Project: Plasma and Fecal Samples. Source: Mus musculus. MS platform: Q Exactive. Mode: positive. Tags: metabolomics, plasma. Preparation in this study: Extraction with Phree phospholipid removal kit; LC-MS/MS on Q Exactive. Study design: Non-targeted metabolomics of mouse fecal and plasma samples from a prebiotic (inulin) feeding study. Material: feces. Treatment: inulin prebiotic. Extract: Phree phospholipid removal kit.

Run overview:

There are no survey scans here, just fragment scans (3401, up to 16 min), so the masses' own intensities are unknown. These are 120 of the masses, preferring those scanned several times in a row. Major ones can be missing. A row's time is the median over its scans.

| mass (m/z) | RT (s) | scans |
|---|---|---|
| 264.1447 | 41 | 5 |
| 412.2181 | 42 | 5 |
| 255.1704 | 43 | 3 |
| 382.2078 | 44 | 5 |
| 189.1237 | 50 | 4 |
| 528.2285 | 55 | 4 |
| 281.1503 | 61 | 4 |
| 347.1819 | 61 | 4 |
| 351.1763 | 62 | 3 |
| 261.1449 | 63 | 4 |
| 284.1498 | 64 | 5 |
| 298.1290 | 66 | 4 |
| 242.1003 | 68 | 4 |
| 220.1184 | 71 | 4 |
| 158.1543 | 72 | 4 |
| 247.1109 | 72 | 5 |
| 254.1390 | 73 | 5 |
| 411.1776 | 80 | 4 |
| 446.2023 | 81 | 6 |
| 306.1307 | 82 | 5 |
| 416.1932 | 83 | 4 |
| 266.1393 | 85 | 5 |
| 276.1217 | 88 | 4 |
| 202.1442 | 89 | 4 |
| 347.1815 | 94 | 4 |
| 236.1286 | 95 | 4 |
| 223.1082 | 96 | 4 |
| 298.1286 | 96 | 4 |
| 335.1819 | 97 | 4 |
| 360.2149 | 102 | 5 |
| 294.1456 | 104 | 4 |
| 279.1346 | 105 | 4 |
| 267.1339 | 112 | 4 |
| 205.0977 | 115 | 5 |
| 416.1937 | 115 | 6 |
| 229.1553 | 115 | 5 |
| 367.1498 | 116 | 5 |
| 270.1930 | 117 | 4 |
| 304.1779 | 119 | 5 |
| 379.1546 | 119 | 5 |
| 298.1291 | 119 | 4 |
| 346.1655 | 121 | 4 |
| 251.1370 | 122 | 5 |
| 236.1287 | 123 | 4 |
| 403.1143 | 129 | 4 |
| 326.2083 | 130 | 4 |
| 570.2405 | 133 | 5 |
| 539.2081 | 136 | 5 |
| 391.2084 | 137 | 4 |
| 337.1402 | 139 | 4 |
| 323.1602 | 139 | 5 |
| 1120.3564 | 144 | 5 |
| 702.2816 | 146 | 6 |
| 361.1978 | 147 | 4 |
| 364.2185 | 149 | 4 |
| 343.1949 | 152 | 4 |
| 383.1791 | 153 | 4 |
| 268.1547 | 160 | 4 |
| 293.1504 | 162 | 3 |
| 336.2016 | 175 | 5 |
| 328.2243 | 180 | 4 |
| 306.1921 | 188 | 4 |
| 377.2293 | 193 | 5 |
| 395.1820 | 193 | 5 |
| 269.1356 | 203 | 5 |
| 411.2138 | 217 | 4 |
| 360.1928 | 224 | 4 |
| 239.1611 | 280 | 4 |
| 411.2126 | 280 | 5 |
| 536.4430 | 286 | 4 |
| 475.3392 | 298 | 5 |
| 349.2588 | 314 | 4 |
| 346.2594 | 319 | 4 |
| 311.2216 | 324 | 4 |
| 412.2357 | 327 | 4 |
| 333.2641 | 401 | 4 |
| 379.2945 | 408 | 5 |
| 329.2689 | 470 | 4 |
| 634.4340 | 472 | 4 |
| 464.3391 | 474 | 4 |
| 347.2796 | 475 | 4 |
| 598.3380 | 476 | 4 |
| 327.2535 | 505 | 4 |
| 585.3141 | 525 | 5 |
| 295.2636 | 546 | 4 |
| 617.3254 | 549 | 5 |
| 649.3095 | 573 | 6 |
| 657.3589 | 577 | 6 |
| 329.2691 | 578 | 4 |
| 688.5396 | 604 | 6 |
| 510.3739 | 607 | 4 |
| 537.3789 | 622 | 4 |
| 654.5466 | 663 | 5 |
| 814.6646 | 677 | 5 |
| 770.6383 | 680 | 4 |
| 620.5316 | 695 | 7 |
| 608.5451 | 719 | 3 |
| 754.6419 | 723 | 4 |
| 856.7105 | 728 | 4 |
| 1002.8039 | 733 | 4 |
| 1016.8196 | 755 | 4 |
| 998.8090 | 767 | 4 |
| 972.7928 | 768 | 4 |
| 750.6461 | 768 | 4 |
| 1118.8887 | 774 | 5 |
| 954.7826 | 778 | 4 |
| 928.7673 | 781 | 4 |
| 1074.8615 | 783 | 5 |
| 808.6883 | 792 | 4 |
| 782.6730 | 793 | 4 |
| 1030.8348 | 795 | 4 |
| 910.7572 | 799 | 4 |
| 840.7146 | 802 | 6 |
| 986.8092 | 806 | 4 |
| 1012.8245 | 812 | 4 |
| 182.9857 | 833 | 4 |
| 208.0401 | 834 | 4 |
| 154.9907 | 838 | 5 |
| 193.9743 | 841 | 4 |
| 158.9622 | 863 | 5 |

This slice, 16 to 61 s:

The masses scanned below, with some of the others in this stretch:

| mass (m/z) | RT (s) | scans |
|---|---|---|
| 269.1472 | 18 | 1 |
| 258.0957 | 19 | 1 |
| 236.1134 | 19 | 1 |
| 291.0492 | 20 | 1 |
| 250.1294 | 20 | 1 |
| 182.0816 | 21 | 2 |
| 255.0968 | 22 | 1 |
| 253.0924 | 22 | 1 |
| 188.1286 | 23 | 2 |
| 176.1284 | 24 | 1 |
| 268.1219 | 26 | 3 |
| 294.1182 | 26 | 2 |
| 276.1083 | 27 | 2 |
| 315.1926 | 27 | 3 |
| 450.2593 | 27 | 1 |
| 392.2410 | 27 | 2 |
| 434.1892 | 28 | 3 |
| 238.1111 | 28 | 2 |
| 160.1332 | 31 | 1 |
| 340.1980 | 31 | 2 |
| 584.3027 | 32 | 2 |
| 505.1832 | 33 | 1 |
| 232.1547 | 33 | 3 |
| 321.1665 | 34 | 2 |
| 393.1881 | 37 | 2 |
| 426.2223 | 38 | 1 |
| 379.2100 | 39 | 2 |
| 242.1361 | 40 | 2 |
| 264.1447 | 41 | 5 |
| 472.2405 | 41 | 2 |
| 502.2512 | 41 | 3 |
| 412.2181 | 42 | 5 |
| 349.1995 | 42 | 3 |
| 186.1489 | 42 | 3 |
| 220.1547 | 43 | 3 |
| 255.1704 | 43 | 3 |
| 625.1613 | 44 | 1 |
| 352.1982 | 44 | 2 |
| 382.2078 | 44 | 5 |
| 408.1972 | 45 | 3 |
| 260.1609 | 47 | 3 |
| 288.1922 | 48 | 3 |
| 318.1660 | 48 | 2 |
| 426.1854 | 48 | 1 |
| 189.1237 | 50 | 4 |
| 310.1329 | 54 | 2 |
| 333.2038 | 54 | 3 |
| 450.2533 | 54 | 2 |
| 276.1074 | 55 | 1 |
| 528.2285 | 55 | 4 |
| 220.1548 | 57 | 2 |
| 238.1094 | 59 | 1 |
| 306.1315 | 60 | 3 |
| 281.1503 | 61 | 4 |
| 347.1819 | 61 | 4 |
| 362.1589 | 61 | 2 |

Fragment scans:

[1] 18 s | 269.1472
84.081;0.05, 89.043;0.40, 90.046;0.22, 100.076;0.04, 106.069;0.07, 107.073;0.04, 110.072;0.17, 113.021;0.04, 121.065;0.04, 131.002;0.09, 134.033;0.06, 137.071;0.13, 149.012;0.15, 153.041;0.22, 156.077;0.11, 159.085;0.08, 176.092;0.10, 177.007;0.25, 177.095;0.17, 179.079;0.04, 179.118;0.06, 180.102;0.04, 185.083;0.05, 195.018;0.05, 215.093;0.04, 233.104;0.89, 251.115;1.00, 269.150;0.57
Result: Unassigned.

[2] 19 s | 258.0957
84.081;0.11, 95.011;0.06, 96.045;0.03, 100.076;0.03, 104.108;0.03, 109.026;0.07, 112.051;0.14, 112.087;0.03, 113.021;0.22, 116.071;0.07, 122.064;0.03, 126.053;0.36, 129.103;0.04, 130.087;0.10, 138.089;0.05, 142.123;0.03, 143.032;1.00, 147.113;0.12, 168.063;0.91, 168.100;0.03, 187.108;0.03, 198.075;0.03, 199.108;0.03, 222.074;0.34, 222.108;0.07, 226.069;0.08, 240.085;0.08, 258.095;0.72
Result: Best ion formula, uncertain: C9H17NNaO6+. (p = 0.90).
Peak assignments:
  84.081 C5H10N+ (C4H7NaO6 lost)
  95.011 C3H4NaO2+ (C6H13NO4 lost)
  109.026 C4H6NaO2+ (C5H11NO4 lost)
  113.021 C3H6NaO3+ (C6H11NO3 lost)
  116.071 C5H10NO2+ (C4H7NaO4 lost)
  126.053 C4H9NNaO2+ (C5H8O4 lost)
  130.087 C6H12NO2+ (C3H5NaO4 lost)
  138.089 C6H13NNaO+ (C3H4O5 lost)
  143.032 C4H8NaO4+ (C5H9NO2 lost)
  168.063 C6H11NNaO3+ (C3H6O3 lost)
  226.069 C8H13NNaO5+ (CH4O lost)
  240.085 C9H15NNaO5+ (H2O lost)
  258.095 C9H17NNaO6+ precursor

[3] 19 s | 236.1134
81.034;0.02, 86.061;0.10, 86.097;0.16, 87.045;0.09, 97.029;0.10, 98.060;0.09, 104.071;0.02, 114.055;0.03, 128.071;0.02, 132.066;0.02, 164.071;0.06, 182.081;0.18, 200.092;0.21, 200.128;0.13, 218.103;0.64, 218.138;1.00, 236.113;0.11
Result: Ion C9H18NO6+, likely [M+H]+ of C9H17NO6; structure open. (p = 0.98). Likely class: Carboxylic acids and derivatives.
Peak assignments:
  86.061 C4H8NO+ (C5H10O5 lost)
  86.097 C5H12N+ (C4H6O6 lost)
  87.045 C4H7O2+ (C5H11NO4 lost)
  97.029 C5H5O2+
  98.060 C5H8NO+ (C4H10O5 lost)
  164.071 C9H10NO2+
  182.081 C9H12NO3+ (3 H2O lost)
  200.092 C9H14NO4+ (2 H2O lost)
  218.103 C9H16NO5+ (H2O lost)
  236.113 C9H18NO6+ precursor

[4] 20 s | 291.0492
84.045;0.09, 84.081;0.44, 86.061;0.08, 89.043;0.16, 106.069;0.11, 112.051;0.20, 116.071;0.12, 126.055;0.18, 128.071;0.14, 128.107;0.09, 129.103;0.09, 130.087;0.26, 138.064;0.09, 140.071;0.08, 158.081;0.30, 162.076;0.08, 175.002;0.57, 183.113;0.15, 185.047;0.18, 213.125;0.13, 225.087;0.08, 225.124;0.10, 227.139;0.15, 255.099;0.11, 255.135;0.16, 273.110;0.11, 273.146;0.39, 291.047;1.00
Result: By mass alone: 130.087 C6H12NO2+, 128.071 C6H10NO2+, 126.055 C6H8NO2+, 116.071 C5H10NO2+, 86.061 C4H8NO+, 84.081 C5H10N+, 84.045 C4H6NO+.

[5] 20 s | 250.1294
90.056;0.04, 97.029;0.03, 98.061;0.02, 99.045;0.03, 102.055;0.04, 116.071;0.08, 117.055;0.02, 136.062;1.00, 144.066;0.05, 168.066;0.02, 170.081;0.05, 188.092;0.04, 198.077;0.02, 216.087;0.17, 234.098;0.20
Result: Ion formula C10H20NO6+; adduct and structure open. A better scan would help confirm this. Much of the strong signal is not assigned to this ion.

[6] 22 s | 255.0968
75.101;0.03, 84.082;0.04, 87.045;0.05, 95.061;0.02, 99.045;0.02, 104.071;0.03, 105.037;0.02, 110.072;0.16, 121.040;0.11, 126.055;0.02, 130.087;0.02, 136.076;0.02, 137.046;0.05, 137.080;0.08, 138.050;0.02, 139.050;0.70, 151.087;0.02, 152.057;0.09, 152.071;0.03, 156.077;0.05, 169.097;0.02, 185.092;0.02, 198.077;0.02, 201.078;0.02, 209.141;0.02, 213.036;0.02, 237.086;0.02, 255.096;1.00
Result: By mass alone: 139.050 C6H7N2O2+, 137.046 C5H5N4O+, 87.045 C4H7O2+, 84.082 C5H10N+. Formula candidates: C11H15N2O5+ 0.41.

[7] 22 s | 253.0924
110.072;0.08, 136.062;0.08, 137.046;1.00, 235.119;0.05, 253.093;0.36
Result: Tentatively Deoxyinosine, O=c1[nH]cnc2c1ncn2C1CC(O)C(CO)O1 or a related isomer (C10H12N4O4, [M+H]+). (p = 0.52).
Peak assignments:
  110.072 C5H8N3+ (C5H5NO4 lost)
  137.046 C5H5N4O+ (C5H8O3 lost)
  253.093 C10H13N4O4+ precursor
Ranked candidates for C10H12N4O4 [M+H]+:
  Deoxyinosine, O=c1[nH]cnc2c1ncn2C1CC(O)C(CO)O1 18%
  O=c1[nH]cnc2c1ncn2C1COC(CO)C1O 3%
  not listed 79%

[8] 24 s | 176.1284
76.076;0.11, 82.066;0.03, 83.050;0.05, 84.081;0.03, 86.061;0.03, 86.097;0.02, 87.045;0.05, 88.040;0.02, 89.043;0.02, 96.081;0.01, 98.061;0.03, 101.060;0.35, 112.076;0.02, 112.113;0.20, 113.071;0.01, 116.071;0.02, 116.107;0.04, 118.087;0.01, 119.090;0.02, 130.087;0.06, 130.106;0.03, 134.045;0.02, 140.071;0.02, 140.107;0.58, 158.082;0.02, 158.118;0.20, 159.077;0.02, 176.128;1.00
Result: Tentatively 5-(2-hydroxypropylamino)pentanoic acid, CC(O)CNCCCCC(=O)O (C8H17NO3, [M+H]+). (p = 0.61).
Peak assignments:
  76.076 C3H10NO+ (C5H8O2 lost)
  82.066 C5H8N+
  83.050 C5H7O+
  84.081 C5H10N+ (C3H8O3 lost)
  86.061 C4H8NO+ (C4H10O2 lost)
  87.045 C4H7O2+ (C4H11NO lost)
  98.061 C5H8NO+
  101.060 C5H9O2+ (C3H9NO lost)
  112.113 C7H14N+ (CH2O2 + H2O lost)
  116.071 C5H10NO2+ (C3H8O lost)
  116.107 C6H14NO+ (C2H4O2 lost)
  130.087 C6H12NO2+ (C2H6O lost)
  140.107 C8H14NO+ (2 H2O lost)
  158.118 C8H16NO2+ (H2O lost)
  176.128 C8H18NO3+ precursor
Ranked candidates for C8H17NO3 [M+H]+:
  5-(2-hydroxypropylamino)pentanoic acid, CC(O)CNCCCCC(=O)O 61%
  not listed 39%

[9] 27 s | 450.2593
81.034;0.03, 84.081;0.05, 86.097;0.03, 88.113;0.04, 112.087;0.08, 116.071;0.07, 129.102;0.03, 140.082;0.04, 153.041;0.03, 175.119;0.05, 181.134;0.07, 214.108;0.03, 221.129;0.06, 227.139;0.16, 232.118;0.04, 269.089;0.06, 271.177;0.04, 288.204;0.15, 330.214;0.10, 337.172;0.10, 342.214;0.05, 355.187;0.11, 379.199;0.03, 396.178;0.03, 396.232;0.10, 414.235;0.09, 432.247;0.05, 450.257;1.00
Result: Best ion formula, uncertain: C18H36N5O8+. (p = 0.68).
Peak assignments:
  81.034 C5H5O+
  84.081 C5H10N+
  86.097 C5H12N+
  88.113 C5H14N+
  112.087 C5H10N3+
  116.071 C5H10NO2+
  129.102 C6H13N2O+
  140.082 C6H10N3O+
  153.041 C5H5N4O2+
  175.119 C6H15N4O2+
  181.134 C10H17N2O+
  221.129 C12H17N2O2+
  227.139 C11H19N2O3+
  232.118 C10H18NO5+
  271.177 C12H23N4O3+ (C6H13NO5 lost)
  288.204 C12H26N5O3+ (C6H10O5 lost)
  330.214 C14H28N5O4+ (C4H8O4 lost)
  337.172 C12H25N4O7+ (C6H11NO lost)
  355.187 C17H27N2O6+
  379.199 C18H27N4O5+
  414.235 C18H32N5O6+ (2 H2O lost)
  432.247 C18H34N5O7+ (H2O lost)
  450.257 C18H36N5O8+ precursor

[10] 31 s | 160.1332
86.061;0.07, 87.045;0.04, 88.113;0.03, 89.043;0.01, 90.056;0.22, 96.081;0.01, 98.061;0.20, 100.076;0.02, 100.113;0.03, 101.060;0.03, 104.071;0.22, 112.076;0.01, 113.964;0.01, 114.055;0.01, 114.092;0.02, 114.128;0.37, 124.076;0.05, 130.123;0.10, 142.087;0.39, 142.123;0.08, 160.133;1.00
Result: Ion formula C8H18NO2+; adduct and structure open. (p = 1.00).
Peak assignments:
  86.061 C4H8NO+ (C4H10O lost)
  87.045 C4H7O2+ (C4H11N lost)
  88.113 C5H14N+ (C3H4O2 lost)
  90.056 C3H8NO2+ (C5H10 lost)
  98.061 C5H8NO+
  100.076 C5H10NO+ (C3H8O lost)
  100.113 C6H14N+ (C2H4O2 lost)
  101.060 C5H9O2+ (C3H9N lost)
  104.071 C4H10NO2+ (C4H8 lost)
  114.092 C6H12NO+ (C2H6O lost)
  114.128 C7H16N+ (CH2O2 lost)
  130.123 C7H16NO+ (CH2O lost)
  142.123 C8H16NO+ (H2O lost)
  160.133 C8H18NO2+ precursor

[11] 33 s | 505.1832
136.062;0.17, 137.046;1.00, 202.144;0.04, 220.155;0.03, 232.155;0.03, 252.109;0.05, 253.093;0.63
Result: The ion at 253.093 would be the monomer if this is a proton-bound dimer. By mass alone: 137.046 C5H5N4O+, 136.062 C5H6N5+.

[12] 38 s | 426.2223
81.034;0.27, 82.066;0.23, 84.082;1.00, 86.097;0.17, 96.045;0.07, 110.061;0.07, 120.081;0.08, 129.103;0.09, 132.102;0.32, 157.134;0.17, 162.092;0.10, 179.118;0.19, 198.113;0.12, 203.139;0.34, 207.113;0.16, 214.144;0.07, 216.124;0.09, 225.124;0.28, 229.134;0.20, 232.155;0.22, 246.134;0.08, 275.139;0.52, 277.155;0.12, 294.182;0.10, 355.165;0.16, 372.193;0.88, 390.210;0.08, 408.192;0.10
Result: By mass alone: 157.134 C8H17N2O+, 132.102 C6H14NO2+, 129.103 C6H13N2O+, 120.081 C8H10N+, 110.061 C6H8NO+, 96.045 C5H6NO+, 86.097 C5H12N+, 84.082 C5H10N+, 82.066 C5H8N+, 81.034 C5H5O+.

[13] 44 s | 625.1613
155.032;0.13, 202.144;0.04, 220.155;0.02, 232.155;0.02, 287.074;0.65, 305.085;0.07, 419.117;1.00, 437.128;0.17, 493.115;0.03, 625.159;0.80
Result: Ion C22H34NaO19+, likely [M+Na]+ of C22H34O19; structure open. (p = 0.82). Likely class: Organooxygen compounds.
Peak assignments:
  155.032 C5H8NaO4+
  287.074 C10H16NaO8+
  305.085 C10H18NaO9+
  419.117 C15H24NaO12+
  437.128 C15H26NaO13+ (C7H8O6 lost)
  625.159 C22H34NaO19+ precursor
Ranked candidates for C22H34O19 [M+Na]+:
  Ribocitrin, O=C(O)CCC(CC(=O)O)(OC1OC(CO)C(OC2OC(CO)C(O)C2OC2OC(CO)C(O)C2O)C1O)C(=O)O 46%
  O=C(O)CCC(CC(=O)O)(OC1OC(CO)C(OC2OC(CO)C(O)C2O)C1OC1OC(CO)C(O)C1O)C(=O)O 18%
  not listed 36%

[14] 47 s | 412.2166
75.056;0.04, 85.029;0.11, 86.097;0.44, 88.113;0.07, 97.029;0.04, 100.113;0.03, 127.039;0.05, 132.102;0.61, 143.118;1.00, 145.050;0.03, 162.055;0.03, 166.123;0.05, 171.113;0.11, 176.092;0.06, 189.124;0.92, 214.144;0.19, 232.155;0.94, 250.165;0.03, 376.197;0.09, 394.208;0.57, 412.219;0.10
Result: Best ion formula, uncertain: C17H34NO10+. (p = 0.56).
Peak assignments:
  85.029 C4H5O2+
  86.097 C5H12N+
  88.113 C5H14N+
  97.029 C5H5O2+
  127.039 C6H7O3+
  132.102 C6H14NO2+
  166.123 C10H16NO+
  176.092 C7H14NO4+
  214.144 C11H20NO3+ (C6H14O7 lost)
  232.155 C11H22NO4+ (C6H12O6 lost)
  376.197 C17H30NO8+ (2 H2O lost)
  394.208 C17H32NO9+ (H2O lost)
  412.219 C17H34NO10+ precursor

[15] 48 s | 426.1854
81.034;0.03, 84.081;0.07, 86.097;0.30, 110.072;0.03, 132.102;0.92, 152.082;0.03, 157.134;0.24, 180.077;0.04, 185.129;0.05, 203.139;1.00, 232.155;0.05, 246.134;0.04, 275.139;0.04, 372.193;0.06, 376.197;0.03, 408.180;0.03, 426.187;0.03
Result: By mass alone: 157.134 C8H17N2O+, 132.102 C6H14NO2+, 86.097 C5H12N+, 84.081 C5H10N+.

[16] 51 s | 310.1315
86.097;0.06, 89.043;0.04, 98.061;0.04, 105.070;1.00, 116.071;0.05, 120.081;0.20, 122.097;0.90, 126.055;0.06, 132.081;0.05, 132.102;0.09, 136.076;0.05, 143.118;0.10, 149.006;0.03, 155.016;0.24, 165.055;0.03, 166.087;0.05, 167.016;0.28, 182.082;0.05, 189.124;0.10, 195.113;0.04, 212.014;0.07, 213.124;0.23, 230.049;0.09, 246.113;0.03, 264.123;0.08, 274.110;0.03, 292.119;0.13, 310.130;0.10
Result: By mass alone: 143.118 C7H15N2O+, 132.102 C6H14NO2+, 132.081 C9H10N+, 126.055 C6H8NO2+, 122.097 C8H12N+, 120.081 C8H10N+, 116.071 C5H10NO2+, 105.070 C8H9+, 86.097 C5H12N+. Formula candidates: C12H24NO6S+ 0.18.

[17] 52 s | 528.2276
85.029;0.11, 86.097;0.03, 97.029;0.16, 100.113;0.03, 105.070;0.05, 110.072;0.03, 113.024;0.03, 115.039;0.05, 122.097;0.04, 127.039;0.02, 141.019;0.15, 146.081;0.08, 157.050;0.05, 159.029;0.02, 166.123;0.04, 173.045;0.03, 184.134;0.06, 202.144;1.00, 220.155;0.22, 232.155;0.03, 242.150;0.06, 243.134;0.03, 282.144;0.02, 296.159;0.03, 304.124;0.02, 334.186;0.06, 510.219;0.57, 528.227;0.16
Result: Ion C21H38NO14+, likely [M+H]+ of C21H37NO14; structure open. (p = 0.75).
Peak assignments:
  85.029 C4H5O2+
  97.029 C5H5O2+
  105.070 C8H9+
  115.039 C5H7O3+
  141.019 C6H5O4+
  146.081 C6H12NO3+
  157.050 C7H9O4+
  184.134 C10H18NO2+
  202.144 C10H20NO3+
  220.155 C10H22NO4+
  334.186 C15H28NO7+ (C6H10O7 lost)
  510.219 C21H36NO13+ (H2O lost)
  528.227 C21H38NO14+ precursor

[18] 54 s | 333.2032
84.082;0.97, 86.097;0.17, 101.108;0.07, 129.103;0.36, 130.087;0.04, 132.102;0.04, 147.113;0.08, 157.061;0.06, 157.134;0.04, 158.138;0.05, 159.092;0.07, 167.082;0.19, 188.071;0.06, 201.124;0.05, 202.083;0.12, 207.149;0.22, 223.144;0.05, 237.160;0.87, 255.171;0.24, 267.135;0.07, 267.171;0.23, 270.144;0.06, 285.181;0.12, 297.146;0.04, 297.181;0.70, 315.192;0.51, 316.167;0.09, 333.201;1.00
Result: Best ion formula, uncertain: C15H29N2O6+. (p = 0.74).
Peak assignments:
  84.082 C5H10N+
  86.097 C5H12N+
  101.108 C5H13N2+
  129.103 C6H13N2O+
  130.087 C6H12NO2+
  132.102 C6H14NO2+
  147.113 C6H15N2O2+ (C9H14O4 lost)
  157.061 C6H9N2O3+ (C9H20O3 lost)
  157.134 C8H17N2O+ (C7H12O5 lost)
  159.092 C10H11N2+
  167.082 C8H11N2O2+
  201.124 C9H17N2O3+ (C6H12O3 lost)
  207.149 C12H19N2O+
  223.144 C12H19N2O2+
  237.160 C13H21N2O2+
  255.171 C13H23N2O3+ (C2H6O3 lost)
  267.135 C13H19N2O4+
  267.171 C14H23N2O3+
  285.181 C14H25N2O4+ (CH4O2 lost)
  297.181 C15H25N2O4+ (2 H2O lost)
  315.192 C15H27N2O5+ (H2O lost)
  333.201 C15H29N2O6+ precursor

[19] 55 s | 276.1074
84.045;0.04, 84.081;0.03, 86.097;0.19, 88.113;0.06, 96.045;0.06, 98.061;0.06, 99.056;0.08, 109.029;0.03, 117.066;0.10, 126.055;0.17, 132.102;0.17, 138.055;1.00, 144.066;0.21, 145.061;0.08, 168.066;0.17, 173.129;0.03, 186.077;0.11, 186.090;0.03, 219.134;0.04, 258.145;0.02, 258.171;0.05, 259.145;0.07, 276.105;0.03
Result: Likely N-Acetylmuramic Acid, CC(=O)NC1C(O)OC(CO)C(O)C1OC(C)C(=O)O (C11H19NO8, [M+H-H2O]+). (p = 0.74). Likely class: Organooxygen compounds.
Peak assignments:
  86.097 C5H12N+ (C6H6O7 lost)
  88.113 C5H14N+ (C6H4O7 lost)
  96.045 C5H6NO+ (C6H12O6 lost)
  98.061 C5H8NO+ (C6H10O6 lost)
  126.055 C6H8NO2+ (C5H10O5 lost)
  132.102 C6H14NO2+ (C5H4O5 lost)
  138.055 C7H8NO2+ (C4H10O5 lost)
  144.066 C6H10NO3+ (C5H8O4 lost)
  168.066 C8H10NO3+ (C3H8O4 lost)
  186.077 C8H12NO4+ (C3H6O3 lost)
Ranked candidates:
  N-Acetylmuramic Acid, CC(=O)NC1C(O)OC(CO)C(O)C1OC(C)C(=O)O as [M+H-H2O]+ 74%
  CC(O)=NC1C2OCC(O2)C(O)C1OC(C)C(=O)O as [M+H]+ 13%
  not listed 13%

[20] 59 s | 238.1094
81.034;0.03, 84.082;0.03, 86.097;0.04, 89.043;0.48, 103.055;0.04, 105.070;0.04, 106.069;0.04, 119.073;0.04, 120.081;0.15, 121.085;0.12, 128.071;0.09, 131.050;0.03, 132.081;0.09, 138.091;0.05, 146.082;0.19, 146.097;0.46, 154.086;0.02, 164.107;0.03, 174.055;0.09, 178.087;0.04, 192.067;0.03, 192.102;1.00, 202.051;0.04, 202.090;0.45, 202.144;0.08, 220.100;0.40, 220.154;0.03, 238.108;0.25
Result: Ion C12H16NO4+, likely [M+H]+ of C12H15NO4; structure open. (p = 0.73).
Peak assignments:
  86.097 C5H12N+ (C7H4O4 lost)
  105.070 C8H9+ (C4H7NO4 lost)
  120.081 C8H10N+ (C4H6O4 lost)
  128.071 C6H10NO2+ (C6H6O2 lost)
  132.081 C9H10N+ (C3H6O4 lost)
  138.091 C8H12NO+ (C4H4O3 lost)
  146.082 C6H12NO3+ (C6H4O lost)
  146.097 C10H12N+ (C2H4O4 lost)
  174.055 C10H8NO2+
  178.087 C10H12NO2+ (C2H4O2 lost)
  192.102 C11H14NO2+ (CH2O2 lost)
  238.108 C12H16NO4+ precursor

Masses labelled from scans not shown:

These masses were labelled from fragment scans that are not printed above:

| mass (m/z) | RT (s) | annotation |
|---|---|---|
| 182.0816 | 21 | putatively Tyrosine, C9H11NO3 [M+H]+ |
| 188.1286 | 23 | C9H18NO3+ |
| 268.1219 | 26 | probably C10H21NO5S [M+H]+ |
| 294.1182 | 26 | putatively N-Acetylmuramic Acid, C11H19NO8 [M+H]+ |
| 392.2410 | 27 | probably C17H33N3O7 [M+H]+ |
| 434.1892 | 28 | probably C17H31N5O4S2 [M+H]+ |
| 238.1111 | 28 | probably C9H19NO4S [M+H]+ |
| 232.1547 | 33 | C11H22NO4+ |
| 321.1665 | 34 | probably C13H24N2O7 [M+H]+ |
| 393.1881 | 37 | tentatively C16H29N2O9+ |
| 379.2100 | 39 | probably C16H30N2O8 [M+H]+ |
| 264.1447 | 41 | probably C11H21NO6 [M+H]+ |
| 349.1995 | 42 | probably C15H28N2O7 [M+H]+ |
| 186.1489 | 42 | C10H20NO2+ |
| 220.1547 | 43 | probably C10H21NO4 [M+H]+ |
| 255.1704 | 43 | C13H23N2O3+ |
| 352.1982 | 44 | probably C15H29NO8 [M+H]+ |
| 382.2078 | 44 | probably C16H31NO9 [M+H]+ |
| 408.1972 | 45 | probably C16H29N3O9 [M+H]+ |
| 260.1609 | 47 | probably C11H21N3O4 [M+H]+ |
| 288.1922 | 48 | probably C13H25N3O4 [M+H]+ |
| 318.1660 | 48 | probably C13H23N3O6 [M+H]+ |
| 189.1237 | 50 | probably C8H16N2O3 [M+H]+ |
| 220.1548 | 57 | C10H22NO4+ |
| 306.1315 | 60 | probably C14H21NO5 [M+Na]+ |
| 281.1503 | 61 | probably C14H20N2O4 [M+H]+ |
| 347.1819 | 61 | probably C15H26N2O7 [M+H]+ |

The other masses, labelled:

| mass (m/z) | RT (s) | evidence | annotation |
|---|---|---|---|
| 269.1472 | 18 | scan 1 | unlabelled |
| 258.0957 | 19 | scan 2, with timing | probably [M+Na]+ of the molecule that gives 236.1134 (C9H17NO6) |
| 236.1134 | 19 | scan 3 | probably C9H17NO6 [M+H]+ |
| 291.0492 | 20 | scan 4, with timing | probably [M+K]+ of the molecule that gives 253.0924 (tentatively Deoxyinosine or an isomer) |
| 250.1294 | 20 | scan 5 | probably C10H20NO6+ (the spectrum may be mixed) |
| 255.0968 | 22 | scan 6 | unlabelled |
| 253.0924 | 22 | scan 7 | tentatively Deoxyinosine or an isomer, C10H12N4O4 [M+H]+ |
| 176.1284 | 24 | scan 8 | tentatively 5-(2-hydroxypropylamino)pentanoic acid, C8H17NO3 [M+H]+ |
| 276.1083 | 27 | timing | probably [M+H-H2O]+ of the molecule that gives 294.1182 (putatively N-Acetylmuramic Acid) |
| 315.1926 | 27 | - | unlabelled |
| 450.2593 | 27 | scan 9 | tentatively C18H36N5O8+ |
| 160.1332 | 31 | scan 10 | C8H18NO2+ |
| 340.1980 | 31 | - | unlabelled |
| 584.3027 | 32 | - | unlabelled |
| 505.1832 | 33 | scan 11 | unlabelled |
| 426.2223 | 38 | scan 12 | unlabelled |
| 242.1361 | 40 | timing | probably [M+Na]+ of the molecule that gives 220.1547 (C10H21NO4) |
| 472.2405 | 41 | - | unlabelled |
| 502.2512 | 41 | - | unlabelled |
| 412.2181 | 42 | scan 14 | tentatively C17H34NO10+ |
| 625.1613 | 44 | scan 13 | probably C22H34O19 [M+Na]+ |
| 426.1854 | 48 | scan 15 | unlabelled |
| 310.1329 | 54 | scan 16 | unlabelled |
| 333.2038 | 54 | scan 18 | tentatively C15H29N2O6+ |
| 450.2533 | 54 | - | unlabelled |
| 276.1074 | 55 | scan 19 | likely N-Acetylmuramic Acid, C11H19NO8 [M+H-H2O]+ |
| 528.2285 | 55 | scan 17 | probably C21H37NO14 [M+H]+ |
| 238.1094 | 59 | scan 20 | probably C12H15NO4 [M+H]+ |
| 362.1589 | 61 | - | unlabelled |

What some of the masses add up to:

- At 19 s, 2 masses probably come from one molecule, C9H17NO6: 236.1134 [M+H]+ and 258.0957 [M+Na]+.
- At 22 s, 2 masses probably come from one molecule, tentatively Deoxyinosine or an isomer (C10H12N4O4): 253.0924 [M+H]+ and 291.0492 [M+K]+.
- At 26 s, 2 masses probably come from one molecule, putatively N-Acetylmuramic Acid (C11H19NO8): 294.1182 [M+H]+ and 276.1083 [M+H-H2O]+.
- At 43 s, 2 masses probably come from one molecule, C10H21NO4: 220.1547 [M+H]+ and 242.1361 [M+Na]+.